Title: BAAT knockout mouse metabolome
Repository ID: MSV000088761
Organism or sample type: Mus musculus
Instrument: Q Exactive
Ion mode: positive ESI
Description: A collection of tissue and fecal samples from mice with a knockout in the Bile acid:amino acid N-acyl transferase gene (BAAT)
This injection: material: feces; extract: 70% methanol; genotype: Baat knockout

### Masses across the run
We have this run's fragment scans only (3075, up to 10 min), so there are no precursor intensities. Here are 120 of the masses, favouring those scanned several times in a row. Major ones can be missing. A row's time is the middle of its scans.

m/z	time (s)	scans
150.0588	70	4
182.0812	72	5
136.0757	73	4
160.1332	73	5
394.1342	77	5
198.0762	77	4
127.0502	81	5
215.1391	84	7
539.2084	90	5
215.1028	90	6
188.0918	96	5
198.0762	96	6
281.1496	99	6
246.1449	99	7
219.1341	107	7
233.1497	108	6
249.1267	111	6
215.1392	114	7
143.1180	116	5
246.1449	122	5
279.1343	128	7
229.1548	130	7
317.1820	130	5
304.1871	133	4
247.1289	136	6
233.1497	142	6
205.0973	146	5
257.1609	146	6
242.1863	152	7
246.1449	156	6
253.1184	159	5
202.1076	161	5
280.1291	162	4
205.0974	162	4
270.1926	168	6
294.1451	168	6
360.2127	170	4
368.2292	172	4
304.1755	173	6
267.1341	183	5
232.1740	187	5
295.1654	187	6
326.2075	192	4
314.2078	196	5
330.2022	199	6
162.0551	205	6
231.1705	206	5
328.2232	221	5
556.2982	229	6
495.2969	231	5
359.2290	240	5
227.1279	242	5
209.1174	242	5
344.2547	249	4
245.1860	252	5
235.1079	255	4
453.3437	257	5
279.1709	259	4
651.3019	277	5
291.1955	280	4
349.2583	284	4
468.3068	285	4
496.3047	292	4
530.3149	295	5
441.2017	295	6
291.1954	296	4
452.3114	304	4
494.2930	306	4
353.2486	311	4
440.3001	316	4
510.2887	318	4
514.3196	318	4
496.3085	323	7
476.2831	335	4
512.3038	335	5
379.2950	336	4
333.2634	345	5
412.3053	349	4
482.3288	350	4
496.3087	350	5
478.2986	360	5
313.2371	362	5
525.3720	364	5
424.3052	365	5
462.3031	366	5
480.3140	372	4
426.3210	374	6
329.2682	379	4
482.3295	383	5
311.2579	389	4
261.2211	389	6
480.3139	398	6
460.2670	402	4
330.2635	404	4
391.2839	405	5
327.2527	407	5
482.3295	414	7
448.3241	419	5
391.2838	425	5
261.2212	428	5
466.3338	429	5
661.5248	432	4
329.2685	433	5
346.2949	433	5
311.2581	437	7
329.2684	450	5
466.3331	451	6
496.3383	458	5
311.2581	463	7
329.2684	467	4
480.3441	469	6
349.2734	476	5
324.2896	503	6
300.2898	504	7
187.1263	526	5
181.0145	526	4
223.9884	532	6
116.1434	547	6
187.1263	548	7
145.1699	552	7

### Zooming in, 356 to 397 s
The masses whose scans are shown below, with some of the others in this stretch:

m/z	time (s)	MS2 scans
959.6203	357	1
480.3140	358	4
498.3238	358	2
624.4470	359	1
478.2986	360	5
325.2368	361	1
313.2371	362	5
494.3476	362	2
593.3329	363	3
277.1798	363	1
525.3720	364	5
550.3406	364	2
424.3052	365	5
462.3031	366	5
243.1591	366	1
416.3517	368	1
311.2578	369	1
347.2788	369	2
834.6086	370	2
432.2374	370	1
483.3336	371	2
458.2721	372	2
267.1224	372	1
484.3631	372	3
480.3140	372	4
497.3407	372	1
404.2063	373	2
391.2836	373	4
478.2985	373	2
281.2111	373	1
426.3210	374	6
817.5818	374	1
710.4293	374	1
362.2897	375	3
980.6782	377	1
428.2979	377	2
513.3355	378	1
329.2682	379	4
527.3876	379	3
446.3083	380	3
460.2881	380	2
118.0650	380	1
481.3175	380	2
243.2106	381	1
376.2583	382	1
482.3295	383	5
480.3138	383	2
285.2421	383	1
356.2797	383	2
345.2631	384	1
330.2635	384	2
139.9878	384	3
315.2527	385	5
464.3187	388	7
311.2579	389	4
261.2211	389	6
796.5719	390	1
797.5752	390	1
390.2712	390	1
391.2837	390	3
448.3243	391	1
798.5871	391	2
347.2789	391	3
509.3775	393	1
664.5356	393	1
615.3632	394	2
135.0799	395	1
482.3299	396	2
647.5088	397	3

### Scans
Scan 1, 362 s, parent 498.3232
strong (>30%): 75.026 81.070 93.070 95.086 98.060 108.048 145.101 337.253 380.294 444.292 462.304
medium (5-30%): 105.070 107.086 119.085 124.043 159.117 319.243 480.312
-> Tentatively CC(CCC(=O)NCCS(C)=O)C1CCC2C3C(O)CC4CC(O)CCC4(C)C3CC(O)C12C (C27H47NO5S, [M+H]+). Estimated probability 0.56. Likely class: Steroids and steroid derivatives.
Peaks: 75.026: C3H7S+; 81.070: C6H9+; 93.070: C7H9+; 95.086: C7H11+; 98.060: C5H8NO+; 105.070: C8H9+; 107.086: C8H11+; 108.048: C3H10NOS+; 119.085: C9H11+; 124.043: C3H10NO2S+; 145.101: C11H13+; 159.117: C12H15+; 319.243: C24H31+; 337.253: C24H33O+; 380.294: C26H38NO+; 444.292: C27H42NO2S+; 462.304: C27H44NO3S+
Chance of each structure for C27H47NO5S [M+H]+: CC(CCC(=O)NCCS(C)=O)C1CCC2C3C(O)CC4CC(O)CCC4(C)C3CC(O)C12C (0.56); other (0.44)

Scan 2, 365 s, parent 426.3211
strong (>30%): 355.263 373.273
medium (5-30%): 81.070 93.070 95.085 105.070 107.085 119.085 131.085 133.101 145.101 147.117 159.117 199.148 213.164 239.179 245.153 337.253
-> Putatively cholic acid (C24H40O5, [M+NH4]+): C(=O)(O)CCC(C)C1CCC2C3C(O)CC4CC(O)CCC4(C)C3CC(O)C12C. (Lipids and lipid-like molecules > Steroids and steroid derivatives).
Peaks: 81.070: C6H9+; 93.070: C7H9+; 95.085: C7H11+; 105.070: C8H9+; 107.085: C8H11+; 119.085: C9H11+; 131.085: C10H11+; 133.101: C10H13+; 145.101: C11H13+; 147.117: C11H15+; 159.117: C12H15+; 199.148: C15H19+; 213.164: C16H21+; 337.253: C24H33O+; 355.263: C24H35O2+; 373.273: C24H37O3+

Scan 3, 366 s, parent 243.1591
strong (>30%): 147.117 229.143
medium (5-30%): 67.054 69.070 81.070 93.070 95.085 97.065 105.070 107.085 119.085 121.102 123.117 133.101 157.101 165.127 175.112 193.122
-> Tentatively the lipid FA 12:2;O2 methyl ester (C13H22O4, [M+H]+). Estimated probability 0.54.
Peaks: 67.054: C5H7+; 69.070: C5H9+; 81.070: C6H9+; 93.070: C7H9+; 95.085: C7H11+; 97.065: C6H9O+; 105.070: C8H9+; 107.085: C8H11+; 119.085: C9H11+; 123.117: C9H15+; 133.101: C10H13+; 147.117: C11H15+; 157.101: C12H13+; 165.127: C11H17O+; 175.112: C12H15O+; 193.122: C12H17O2+; 229.143: C12H21O4+

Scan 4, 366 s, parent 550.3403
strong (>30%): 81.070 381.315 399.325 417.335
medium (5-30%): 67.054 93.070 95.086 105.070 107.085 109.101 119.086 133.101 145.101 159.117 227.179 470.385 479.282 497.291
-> The ion is C27H52NO8S+. Estimated probability 0.99. Likely class: Steroids and steroid derivatives.
Peaks: 67.054: C5H7+; 81.070: C6H9+; 93.070: C7H9+; 95.086: C7H11+; 105.070: C8H9+; 107.085: C8H11+; 109.101: C8H13+; 119.086: C9H11+; 133.101: C10H13+; 145.101: C11H13+; 159.117: C12H15+; 227.179: C17H23+; 470.385: C27H52NO5+; 479.282: C27H43O5S+; 497.291: C27H45O6S+

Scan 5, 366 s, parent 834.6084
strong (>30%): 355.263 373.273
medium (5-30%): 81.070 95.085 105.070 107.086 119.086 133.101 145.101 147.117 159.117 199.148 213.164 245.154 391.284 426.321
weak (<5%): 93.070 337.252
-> Appears at about the same time as scan 2, and the two masses fit one molecule, C24H40O5, as [M+NH4]+ there and [2M+NH4]+ here. Tentatively cholic acid, CC(CCC(=O)O)C1CCC2C3C(O)CC4CC(O)CCC4(C)C3CC(O)C12C (C24H40O5, [2M+NH4]+). Estimated probability 0.53. Likely class: Steroids and steroid derivatives. This ion alone may not settle the call.
Peaks: 81.070: C6H9+; 93.070: C7H9+; 95.085: C7H11+; 105.070: C8H9+; 107.086: C8H11+; 119.086: C9H11+; 133.101: C10H13+; 145.101: C11H13+; 147.117: C11H15+; 159.117: C12H15+; 199.148: C15H19+; 213.164: C16H21+; 245.154: C16H21O2+; 337.252: C24H33O+; 355.263: C24H35O2+; 373.273: C24H37O3+; 391.284: C24H39O4+; 426.321: C24H44NO5+

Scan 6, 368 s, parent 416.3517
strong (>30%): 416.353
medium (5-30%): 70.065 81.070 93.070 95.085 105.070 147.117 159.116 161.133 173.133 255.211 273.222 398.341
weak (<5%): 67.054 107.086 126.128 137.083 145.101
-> [M+H]+ of C27H45NO2. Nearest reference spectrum Tomatidine, CC1CCC2(NC1)OC1CC3C4CCC5CC(O)CCC5(C)C4CCC3(C)C1C2C; the fit is partial, so an isomer is as likely. Class: Lipids and lipid-like molecules > Steroids and steroid derivatives.
Peaks: 67.054: C5H7+; 70.065: C4H8N+; 81.070: C6H9+; 93.070: C7H9+; 95.085: C7H11+; 105.070: C8H9+; 107.086: C8H11+; 126.128: C8H16N+; 145.101: C11H13+; 147.117: C11H15+; 159.116: C12H15+; 161.133: C12H17+; 173.133: C13H17+; 255.211: C19H27+; 273.222: C19H29O+; 398.341: C27H44NO+; 416.353: C27H46NO2+ precursor

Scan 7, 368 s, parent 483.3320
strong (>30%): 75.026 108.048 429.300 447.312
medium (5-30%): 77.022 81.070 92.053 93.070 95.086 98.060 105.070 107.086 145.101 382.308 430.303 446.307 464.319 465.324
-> C27H48NO4S+; most likely C27H47NO4S as [M+H]+. No structure assigned. The selected precursor is its M+1 isotope peak. Estimated probability 0.73.

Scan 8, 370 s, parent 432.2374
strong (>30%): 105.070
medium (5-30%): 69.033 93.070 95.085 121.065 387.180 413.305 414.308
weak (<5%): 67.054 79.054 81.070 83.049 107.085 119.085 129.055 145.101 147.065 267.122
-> Best ion formula, uncertain: C24H34NO6+. Estimated probability 0.85.
Peaks: 69.033: C4H5O+; 93.070: C7H9+; 95.085: C7H11+; 105.070: C8H9+; 121.065: C8H9O+; 267.122: C14H19O5+; 387.180: C22H27O6+

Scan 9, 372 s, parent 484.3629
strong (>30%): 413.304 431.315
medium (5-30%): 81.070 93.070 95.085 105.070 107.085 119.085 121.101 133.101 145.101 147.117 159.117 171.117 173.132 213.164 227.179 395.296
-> C27H50NO6+; most likely C27H46O6 as [M+NH4]+. No structure assigned. Estimated probability 0.98. Likely class: Steroids and steroid derivatives.
Peaks: 81.070: C6H9+; 93.070: C7H9+; 95.085: C7H11+; 105.070: C8H9+; 107.085: C8H11+; 119.085: C9H11+; 133.101: C10H13+; 145.101: C11H13+; 147.117: C11H15+; 159.117: C12H15+; 171.117: C13H15+; 173.132: C13H17+; 213.164: C16H21+; 227.179: C17H23+; 413.304: C27H41O3+; 431.315: C27H43O4+
Chance of each structure for C27H46O6 [M+NH4]+: CC(CCC(O)C(C)C(=O)O)C1CCC2C3C(O)CC4CC(O)CCC4(C)C3CC(O)C12C (0.16); CC(CCCC(CO)C(=O)O)C1CCC2C3C(O)CC4CC(O)CCC4(C)C3CC(O)C12C (0.15); CC(CC(O)CC(C)C1CCC2C3C(O)CC4CC(O)CCC4(C)C3CC(O)C12C)C(=O)O (0.09); CC(CCCC(C)C1CCC2C3C(O)C(O)C4CC(O)CCC4(C)C3CC(O)C12C)C(=O)O (0.04); CC(CCC(O)C(C)C1CCC2C3C(O)CC4CC(O)CCC4(C)C3CC(O)C12C)C(=O)O (0.03); other (0.53)

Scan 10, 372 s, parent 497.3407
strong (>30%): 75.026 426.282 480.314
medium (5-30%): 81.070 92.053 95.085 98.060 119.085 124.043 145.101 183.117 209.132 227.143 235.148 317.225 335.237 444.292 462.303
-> [M+NH4]+ of C27H45NO4S, probably CSCCNC(=O)CCC(C)C1CCC2C3C(=O)CC4CC(O)CCC4(C)C3CC(O)C12C. Estimated probability 0.75. Likely class: Steroids and steroid derivatives.
Peaks: 75.026: C3H7S+; 81.070: C6H9+; 92.053: C3H10NS+; 95.085: C7H11+; 98.060: C5H8NO+; 119.085: C9H11+; 124.043: C3H10NO2S+; 145.101: C11H13+; 183.117: C14H15+; 227.143: C16H19O+; 426.282: C27H40NOS+; 444.292: C27H42NO2S+; 462.303: C27H44NO3S+; 480.314: C27H46NO4S+
Chance of each structure for C27H45NO4S [M+NH4]+: CSCCNC(=O)CCC(C)C1CCC2C3C(=O)CC4CC(O)CCC4(C)C3CC(O)C12C (0.75); other (0.25)

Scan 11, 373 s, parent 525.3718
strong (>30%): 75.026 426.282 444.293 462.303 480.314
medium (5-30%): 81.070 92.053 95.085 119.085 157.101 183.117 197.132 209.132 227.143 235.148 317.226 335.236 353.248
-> Neutral losses: C2H7N to 480.314. Formula candidates: C29H53N2O4S+ 0.68. Under C29H53N2O4S+: assigned product ions: 480.314 C27H46NO4S+, 462.303 C27H44NO3S+, 444.293 C27H42NO2S+, 426.282 C27H40NOS+, 353.248 C16H37N2O4S+, 335.236 C16H35N2O3S+, 317.226 C16H33N2O2S+, 227.143 C16H19O+, 197.132 C15H17+, 183.117 C14H15+, 157.101 C12H13+, 119.085 C9H11+, 95.085 C7H11+, 92.053 C3H10NS+, 81.070 C6H9+, 75.026 C3H7S+. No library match.

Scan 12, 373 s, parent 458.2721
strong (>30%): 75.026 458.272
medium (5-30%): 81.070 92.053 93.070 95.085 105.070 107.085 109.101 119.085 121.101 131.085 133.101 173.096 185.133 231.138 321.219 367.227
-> Formula candidates: C27H40NO3S+ 0.68. The first would be C27H39NO3S as [M+H]+. Under C27H40NO3S+: assigned ions: 367.227 C24H31O3+, 231.138 C15H19O2+, 185.133 C14H17+, 173.096 C12H13O+, 133.101 C10H13+, 131.085 C10H11+, 119.085 C9H11+, 109.101 C8H13+, 107.085 C8H11+, 105.070 C8H9+, 95.085 C7H11+, 93.070 C7H9+, 92.053 C3H10NS+, 81.070 C6H9+, 75.026 C3H7S+. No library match.

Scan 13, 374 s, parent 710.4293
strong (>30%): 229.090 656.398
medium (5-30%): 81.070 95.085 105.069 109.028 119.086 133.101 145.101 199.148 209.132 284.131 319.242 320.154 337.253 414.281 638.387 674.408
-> Best ion formula, uncertain: C38H64NO9S+. Estimated probability 0.52.
Peaks: 81.070: C6H9+; 95.085: C7H11+; 105.069: C8H9+; 109.028: C6H5O2+; 119.086: C9H11+; 133.101: C10H13+; 145.101: C11H13+; 199.148: C15H19+; 209.132: C16H17+; 229.090: C11H17O3S+; 284.131: C14H22NO3S+; 319.242: C24H31+; 320.154: C14H26NO5S+; 337.253: C24H33O+; 414.281: C26H40NOS+; 638.387: C38H56NO5S+; 656.398: C38H58NO6S+; 674.408: C38H60NO7S+

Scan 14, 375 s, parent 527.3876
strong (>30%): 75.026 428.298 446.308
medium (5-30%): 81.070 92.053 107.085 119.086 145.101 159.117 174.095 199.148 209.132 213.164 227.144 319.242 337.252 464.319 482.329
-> C29H55N2O4S+; most likely C29H51NO4S as [M+NH4]+. No structure assigned. Estimated probability 0.74. Likely class: Steroids and steroid derivatives.
Peaks: 75.026: C3H7S+; 81.070: C6H9+; 92.053: C3H10NS+; 107.085: C8H11+; 119.086: C9H11+; 145.101: C11H13+; 159.117: C12H15+; 174.095: C8H16NOS+; 199.148: C15H19+; 213.164: C16H21+; 227.144: C16H19O+; 319.242: C16H35N2O2S+; 337.252: C16H37N2O3S+; 428.298: C27H42NOS+; 446.308: C27H44NO2S+; 464.319: C27H46NO3S+; 482.329: C27H48NO4S+

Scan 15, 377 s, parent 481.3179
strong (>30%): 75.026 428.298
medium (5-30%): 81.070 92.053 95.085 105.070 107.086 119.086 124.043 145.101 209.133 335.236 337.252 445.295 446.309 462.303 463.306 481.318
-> Best ion formula, uncertain: C27H46NO4S+. The selected precursor is its M+1 isotope peak. Estimated probability 0.71.

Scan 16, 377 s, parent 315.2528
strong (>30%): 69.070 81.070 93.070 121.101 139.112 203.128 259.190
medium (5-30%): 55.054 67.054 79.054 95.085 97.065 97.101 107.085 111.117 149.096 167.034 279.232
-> [M+H]+ of C18H34O4, probably Dibutyl sebacate, CCCCOC(=O)CCCCCCCCC(=O)OCCCC. Estimated probability 0.89. Likely class: Fatty Acyls.
Peaks: 55.054: C4H7+; 67.054: C5H7+; 69.070: C5H9+; 79.054: C6H7+; 81.070: C6H9+; 93.070: C7H9+; 95.085: C7H11+; 97.065: C6H9O+; 97.101: C7H13+; 107.085: C8H11+; 111.117: C8H15+; 139.112: C9H15O+; 149.096: C10H13O+; 203.128: C10H19O4+; 259.190: C14H27O4+ (*OC(=O)CCCCCCCCC(=O)OCCCC); 279.232: C18H31O2+
Chance of each structure for C18H34O4 [M+H]+: Dibutyl sebacate, CCCCOC(=O)CCCCCCCCC(=O)OCCCC (0.89); other (0.11)

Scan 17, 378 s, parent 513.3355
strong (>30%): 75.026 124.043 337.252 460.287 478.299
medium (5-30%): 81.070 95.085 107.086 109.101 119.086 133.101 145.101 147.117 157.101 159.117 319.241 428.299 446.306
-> Best ion formula, uncertain: C27H49N2O5S+. Estimated probability 0.69. Likely class: Steroids and steroid derivatives.
Peaks: 75.026: C3H7S+; 81.070: C6H9+; 95.085: C7H11+; 107.086: C8H11+; 109.101: C8H13+; 119.086: C9H11+; 124.043: C3H10NO2S+; 133.101: C10H13+; 145.101: C11H13+; 147.117: C11H15+; 157.101: C12H13+; 159.117: C12H15+; 460.287: C27H42NO3S+; 478.299: C27H44NO4S+
Chance of each structure for C27H45NO5S [M+NH4]+: CC(CCC(=O)NCCS(C)(=O)=O)C1CCC2C3C(O)CC4CC(=O)CCC4(C)C3CCC12C (in silico) (0.11); other (0.89)

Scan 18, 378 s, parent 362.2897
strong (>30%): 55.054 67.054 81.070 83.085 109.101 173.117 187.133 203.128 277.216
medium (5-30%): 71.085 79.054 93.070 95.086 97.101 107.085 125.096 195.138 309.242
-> C19H40NO5+; most likely C19H36O5 as [M+NH4]+. No structure assigned. Estimated probability 0.99. Likely class: Fatty Acyls.
Peaks: 55.054: C4H7+; 67.054: C5H7+; 71.085: C5H11+; 79.054: C6H7+; 81.070: C6H9+; 83.085: C6H11+; 93.070: C7H9+; 95.086: C7H11+; 97.101: C7H13+; 107.085: C8H11+; 109.101: C8H13+; 125.096: C8H13O+; 173.117: C9H17O3+; 187.133: C10H19O3+; 195.138: C12H19O2+; 203.128: C10H19O4+; 277.216: C18H29O2+; 309.242: C19H33O3+

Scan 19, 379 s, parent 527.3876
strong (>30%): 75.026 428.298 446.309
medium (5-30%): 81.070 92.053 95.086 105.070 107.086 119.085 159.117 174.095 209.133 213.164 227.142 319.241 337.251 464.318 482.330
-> C29H55N2O4S+; most likely C29H51NO4S as [M+NH4]+. No structure assigned. Estimated probability 0.74. Likely class: Steroids and steroid derivatives.
Peaks: 75.026: C3H7S+; 81.070: C6H9+; 92.053: C3H10NS+; 95.086: C7H11+; 105.070: C8H9+; 107.086: C8H11+; 119.085: C9H11+; 159.117: C12H15+; 174.095: C8H16NOS+; 209.133: C16H17+; 213.164: C16H21+; 227.142: C16H19O+; 319.241: C16H35N2O2S+; 337.251: C16H37N2O3S+; 428.298: C27H42NOS+; 446.309: C27H44NO2S+; 464.318: C27H46NO3S+; 482.330: C27H48NO4S+

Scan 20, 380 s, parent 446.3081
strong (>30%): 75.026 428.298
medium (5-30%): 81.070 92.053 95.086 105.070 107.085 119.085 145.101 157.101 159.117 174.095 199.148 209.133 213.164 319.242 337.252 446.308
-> Best ion formula, uncertain: C27H44NO2S+. Estimated probability 0.82.
Peaks: 75.026: C3H7S+; 81.070: C6H9+; 92.053: C3H10NS+; 95.086: C7H11+; 105.070: C8H9+; 107.085: C8H11+; 119.085: C9H11+; 145.101: C11H13+; 157.101: C12H13+; 159.117: C12H15+; 174.095: C8H16NOS+; 199.148: C15H19+; 209.133: C16H17+; 213.164: C16H21+; 319.242: C24H31+; 337.252: C24H33O+; 428.298: C27H42NOS+; 446.308: C27H44NO2S+ precursor

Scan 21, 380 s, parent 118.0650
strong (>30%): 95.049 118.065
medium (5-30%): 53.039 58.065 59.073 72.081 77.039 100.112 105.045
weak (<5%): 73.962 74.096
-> The ion is C8H8N+.

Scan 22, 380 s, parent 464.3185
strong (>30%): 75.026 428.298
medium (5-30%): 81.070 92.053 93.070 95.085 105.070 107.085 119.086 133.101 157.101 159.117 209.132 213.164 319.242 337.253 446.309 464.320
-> Best ion formula, uncertain: C27H46NO3S+. Estimated probability 0.89. Likely class: Steroids and steroid derivatives.
Peaks: 75.026: C3H7S+; 81.070: C6H9+; 92.053: C3H10NS+; 93.070: C7H9+; 95.085: C7H11+; 105.070: C8H9+; 107.085: C8H11+; 119.086: C9H11+; 133.101: C10H13+; 157.101: C12H13+; 159.117: C12H15+; 209.132: C16H17+; 213.164: C16H21+; 319.242: C24H31+; 337.253: C24H33O+; 428.298: C27H42NOS+; 446.309: C27H44NO2S+; 464.320: C27H46NO3S+ precursor

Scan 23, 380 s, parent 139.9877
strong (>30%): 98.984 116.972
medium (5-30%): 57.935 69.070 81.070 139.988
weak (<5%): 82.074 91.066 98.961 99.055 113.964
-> Reads as inorganic or metal-containing ion. This scan alone may not settle the call. Estimated probability 0.78.

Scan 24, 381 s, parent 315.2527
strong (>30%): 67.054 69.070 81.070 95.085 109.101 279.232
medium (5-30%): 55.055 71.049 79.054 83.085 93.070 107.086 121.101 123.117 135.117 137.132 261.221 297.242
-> Tentatively the lipid FA 18:1;O2 (C18H34O4, [M+H]+). Estimated probability 0.55.
Peaks: 55.055: C4H7+; 67.054: C5H7+; 69.070: C5H9+; 71.049: C4H7O+; 79.054: C6H7+; 81.070: C6H9+; 83.085: C6H11+; 93.070: C7H9+; 95.085: C7H11+; 107.086: C8H11+; 109.101: C8H13+; 123.117: C9H15+; 135.117: C10H15+; 137.132: C10H17+; 261.221: C18H29O+; 279.232: C18H31O2+; 297.242: C18H33O3+

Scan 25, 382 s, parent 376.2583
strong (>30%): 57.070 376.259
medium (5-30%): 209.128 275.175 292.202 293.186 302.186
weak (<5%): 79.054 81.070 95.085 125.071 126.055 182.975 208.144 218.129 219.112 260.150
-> [M+H]+ of C21H33N3O3, probably CC(C)(C)C(=O)Nc1cc(NC(=O)C(C)(C)C)cc(NC(=O)C(C)(C)C)c1. Estimated probability 0.75. Likely class: Benzene and substituted derivatives.
Peaks: 57.070: C4H9+ (*C(C)(C)C); 125.071: C6H9N2O+; 126.055: C6H8NO2+; 208.144: C11H18N3O+; 209.128: C11H17N2O2+; 218.129: C12H16N3O+; 275.175: C16H23N2O2+ (*c1cc(NC(=O)C(C)(C)C)cc(NC(=O)C(C)(C)C)c1); 292.202: C16H26N3O2+ (*Nc1cc(NC(=O)C(C)(C)C)cc(NC(=O)C(C)(C)C)c1); 293.186: C16H25N2O3+; 302.186: C17H24N3O2+; 376.259: C21H34N3O3+ precursor
Chance of each structure for C21H33N3O3 [M+H]+: CC(C)(C)C(=O)Nc1cc(NC(=O)C(C)(C)C)cc(NC(=O)C(C)(C)C)c1 (0.75); other (0.25)

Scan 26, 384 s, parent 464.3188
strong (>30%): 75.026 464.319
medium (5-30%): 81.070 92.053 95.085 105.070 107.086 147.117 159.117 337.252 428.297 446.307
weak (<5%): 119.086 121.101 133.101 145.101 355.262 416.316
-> Best ion formula, uncertain: C27H46NO3S+. Estimated probability 0.89. Likely class: Steroids and steroid derivatives.
Peaks: 75.026: C3H7S+; 81.070: C6H9+; 92.053: C3H10NS+; 95.085: C7H11+; 105.070: C8H9+; 107.086: C8H11+; 119.086: C9H11+; 133.101: C10H13+; 145.101: C11H13+; 147.117: C11H15+; 159.117: C12H15+; 337.252: C24H33O+; 355.262: C24H35O2+; 416.316: C26H42NO3+; 428.297: C27H42NOS+; 446.307: C27H44NO2S+; 464.319: C27H46NO3S+ precursor

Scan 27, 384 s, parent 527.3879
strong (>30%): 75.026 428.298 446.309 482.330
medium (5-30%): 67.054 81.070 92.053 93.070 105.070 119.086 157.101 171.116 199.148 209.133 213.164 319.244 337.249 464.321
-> C29H55N2O4S+; most likely C29H51NO4S as [M+NH4]+. No structure assigned. Estimated probability 0.74. Likely class: Steroids and steroid derivatives.
Peaks: 67.054: C5H7+; 75.026: C3H7S+; 81.070: C6H9+; 92.053: C3H10NS+; 93.070: C7H9+; 105.070: C8H9+; 119.086: C9H11+; 157.101: C12H13+; 171.116: C13H15+; 199.148: C15H19+; 213.164: C16H21+; 319.244: C21H35S+; 337.249: C19H33N2O3+; 428.298: C27H42NOS+; 446.309: C27H44NO2S+; 464.321: C27H46NO3S+; 482.330: C27H48NO4S+

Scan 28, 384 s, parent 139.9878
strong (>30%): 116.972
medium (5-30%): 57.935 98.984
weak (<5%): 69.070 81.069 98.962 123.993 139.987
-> Reads as inorganic or metal-containing ion. Estimated probability 0.80.

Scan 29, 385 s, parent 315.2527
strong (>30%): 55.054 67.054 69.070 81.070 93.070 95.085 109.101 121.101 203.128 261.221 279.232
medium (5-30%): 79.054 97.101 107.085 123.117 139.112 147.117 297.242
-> Tentatively the lipid FA 18:1;O2 (C18H34O4, [M+H]+). Estimated probability 0.55.
Peaks: 55.054: C4H7+; 67.054: C5H7+; 69.070: C5H9+; 79.054: C6H7+; 81.070: C6H9+; 93.070: C7H9+; 95.085: C7H11+; 97.101: C7H13+; 107.085: C8H11+; 109.101: C8H13+; 123.117: C9H15+; 139.112: C9H15O+; 147.117: C11H15+; 203.128: C10H19O4+; 261.221: C18H29O+; 279.232: C18H31O2+; 297.242: C18H33O3+

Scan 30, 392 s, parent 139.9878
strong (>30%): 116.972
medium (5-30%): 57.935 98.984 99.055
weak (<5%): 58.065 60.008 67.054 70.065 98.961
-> Reads as inorganic or metal-containing ion. This scan alone may not settle the call. Estimated probability 0.78.

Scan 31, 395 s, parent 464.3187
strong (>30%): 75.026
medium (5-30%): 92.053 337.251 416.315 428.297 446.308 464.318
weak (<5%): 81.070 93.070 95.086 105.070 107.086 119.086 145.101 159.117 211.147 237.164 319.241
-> Best ion formula, uncertain: C27H46NO3S+. Estimated probability 0.89. Likely class: Steroids and steroid derivatives.
Peaks: 75.026: C3H7S+; 92.053: C3H10NS+; 416.315: C26H42NO3+; 428.297: C27H42NOS+; 446.308: C27H44NO2S+; 464.318: C27H46NO3S+ precursor

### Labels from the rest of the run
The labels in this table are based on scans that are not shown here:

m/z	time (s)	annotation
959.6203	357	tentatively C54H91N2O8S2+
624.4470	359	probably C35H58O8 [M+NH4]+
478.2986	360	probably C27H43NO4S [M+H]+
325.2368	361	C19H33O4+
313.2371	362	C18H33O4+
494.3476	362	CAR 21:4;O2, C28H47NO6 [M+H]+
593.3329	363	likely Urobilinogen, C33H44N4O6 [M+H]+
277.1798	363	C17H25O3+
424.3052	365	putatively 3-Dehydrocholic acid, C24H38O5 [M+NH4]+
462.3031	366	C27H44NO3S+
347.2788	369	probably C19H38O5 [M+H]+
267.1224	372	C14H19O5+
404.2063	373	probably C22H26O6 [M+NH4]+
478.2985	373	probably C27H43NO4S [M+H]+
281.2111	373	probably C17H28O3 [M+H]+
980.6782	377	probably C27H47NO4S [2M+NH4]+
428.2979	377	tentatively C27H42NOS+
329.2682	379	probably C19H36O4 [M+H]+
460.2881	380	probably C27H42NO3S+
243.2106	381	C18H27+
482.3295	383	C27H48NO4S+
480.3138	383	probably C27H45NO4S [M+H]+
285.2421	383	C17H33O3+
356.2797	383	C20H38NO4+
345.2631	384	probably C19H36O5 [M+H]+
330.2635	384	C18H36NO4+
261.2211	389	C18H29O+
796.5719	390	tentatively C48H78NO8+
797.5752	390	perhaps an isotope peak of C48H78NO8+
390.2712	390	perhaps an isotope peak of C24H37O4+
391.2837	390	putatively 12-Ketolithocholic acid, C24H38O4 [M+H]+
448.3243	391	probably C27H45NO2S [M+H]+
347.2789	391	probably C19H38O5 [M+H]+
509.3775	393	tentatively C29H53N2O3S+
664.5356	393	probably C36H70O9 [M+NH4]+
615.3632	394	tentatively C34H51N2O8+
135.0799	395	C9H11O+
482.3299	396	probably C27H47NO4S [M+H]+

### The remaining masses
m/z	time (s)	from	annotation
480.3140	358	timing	probably [M+H-H2O]+ of the molecule that gives 498.3238 (C27H47NO5S)
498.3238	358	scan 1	tentatively CC(CCC(=O)NCCS(C)=O)C1CCC2C3C(O)CC4CC(O)CCC4(C)C3CC(O)C12C, C27H47NO5S [M+H]+
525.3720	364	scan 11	unknown
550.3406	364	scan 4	C27H52NO8S+
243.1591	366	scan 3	tentatively FA 12:2;O2 methyl ester, C13H22O4 [M+H]+
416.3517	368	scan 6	tentatively Tomatidine or an isomer, C27H45NO2 [M+H]+
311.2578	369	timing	probably [M+H-2H2O]+ of the molecule that gives 347.2788 (C19H38O5)
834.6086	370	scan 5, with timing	probably [2M+NH4]+ of the molecule that gives 426.3210 (putatively cholic acid)
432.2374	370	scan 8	tentatively C24H34NO6+
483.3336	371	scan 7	perhaps an isotope peak of C27H48NO4S+
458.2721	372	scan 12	unknown
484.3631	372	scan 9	probably C27H46O6 [M+NH4]+
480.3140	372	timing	probably [M+H]+ of the molecule that gives 497.3407 (C27H45NO4S)
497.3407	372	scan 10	likely CSCCNC(=O)CCC(C)C1CCC2C3C(=O)CC4CC(O)CCC4(C)C3CC(O)C12C, C27H45NO4S [M+NH4]+
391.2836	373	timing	probably [M+H-H2O]+ of the molecule that gives 426.3210 (putatively cholic acid)
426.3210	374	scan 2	putatively cholic acid, C24H40O5 [M+NH4]+
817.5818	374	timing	probably [2M+H]+ of the molecule that gives 426.3210 (putatively cholic acid)
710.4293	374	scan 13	tentatively C38H64NO9S+
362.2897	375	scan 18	probably C19H36O5 [M+NH4]+
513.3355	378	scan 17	tentatively C27H49N2O5S+
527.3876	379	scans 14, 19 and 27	probably C29H51NO4S [M+NH4]+
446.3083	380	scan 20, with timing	probably [M+H-2H2O]+ of the molecule that gives 980.6782 (C27H47NO4S)
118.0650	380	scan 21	probably C8H8N+
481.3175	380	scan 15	perhaps an isotope peak of C27H46NO4S+
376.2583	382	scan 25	likely CC(C)(C)C(=O)Nc1cc(NC(=O)C(C)(C)C)cc(NC(=O)C(C)(C)C)c1, C21H33N3O3 [M+H]+, usually a lab contaminant
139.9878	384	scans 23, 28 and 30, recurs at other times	probably an inorganic or metal-containing ion (perhaps background, or a peak's tail)
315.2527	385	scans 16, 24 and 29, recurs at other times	likely Dibutyl sebacate, C18H34O4 [M+H]+, usually a lab contaminant (perhaps background, or a peak's tail)
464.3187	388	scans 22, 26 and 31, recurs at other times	tentatively C27H46NO3S+ (perhaps background, or a peak's tail)
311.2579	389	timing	probably [M+H-2H2O]+ of the molecule that gives 347.2789 (C19H38O5)
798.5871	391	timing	probably [2M+NH4]+ of the molecule that gives 391.2837 (putatively 12-Ketolithocholic acid)
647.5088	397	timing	probably [M+H]+ of the molecule that gives 664.5356 (C36H70O9)

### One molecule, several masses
- At 358 s, 2 masses probably come from one molecule, tentatively CC(CCC(=O)NCCS(C)=O)C1CCC2C3C(O)CC4CC(O)CCC4(C)C3CC(O)C12C (C27H47NO5S): 498.3238 [M+H]+ and 480.3140 [M+H-H2O]+.
- At 369 s, 2 masses probably come from one molecule, C19H38O5: 347.2788 [M+H]+ and 311.2578 [M+H-2H2O]+.
- At 372 s, 2 masses probably come from one molecule, likely CSCCNC(=O)CCC(C)C1CCC2C3C(=O)CC4CC(O)CCC4(C)C3CC(O)C12C (C27H45NO4S): 497.3407 [M+NH4]+ and 480.3140 [M+H]+.
- At 374 s, 4 masses probably come from one molecule, putatively cholic acid (C24H40O5): 426.3210 [M+NH4]+, 391.2836 [M+H-H2O]+, 817.5818 [2M+H]+ and 834.6086 [2M+NH4]+.
- At 377 s, 2 masses probably come from one molecule, C27H47NO4S: 980.6782 [2M+NH4]+ and 446.3083 [M+H-2H2O]+.
- At 390 s, 2 masses probably come from one molecule, putatively 12-Ketolithocholic acid (C24H38O4): 391.2837 [M+H]+ and 798.5871 [2M+NH4]+.
- At 391 s, 2 masses probably come from one molecule, C19H38O5: 347.2789 [M+H]+ and 311.2579 [M+H-2H2O]+.
- At 393 s, 2 masses probably come from one molecule, C36H70O9: 664.5356 [M+NH4]+ and 647.5088 [M+H]+.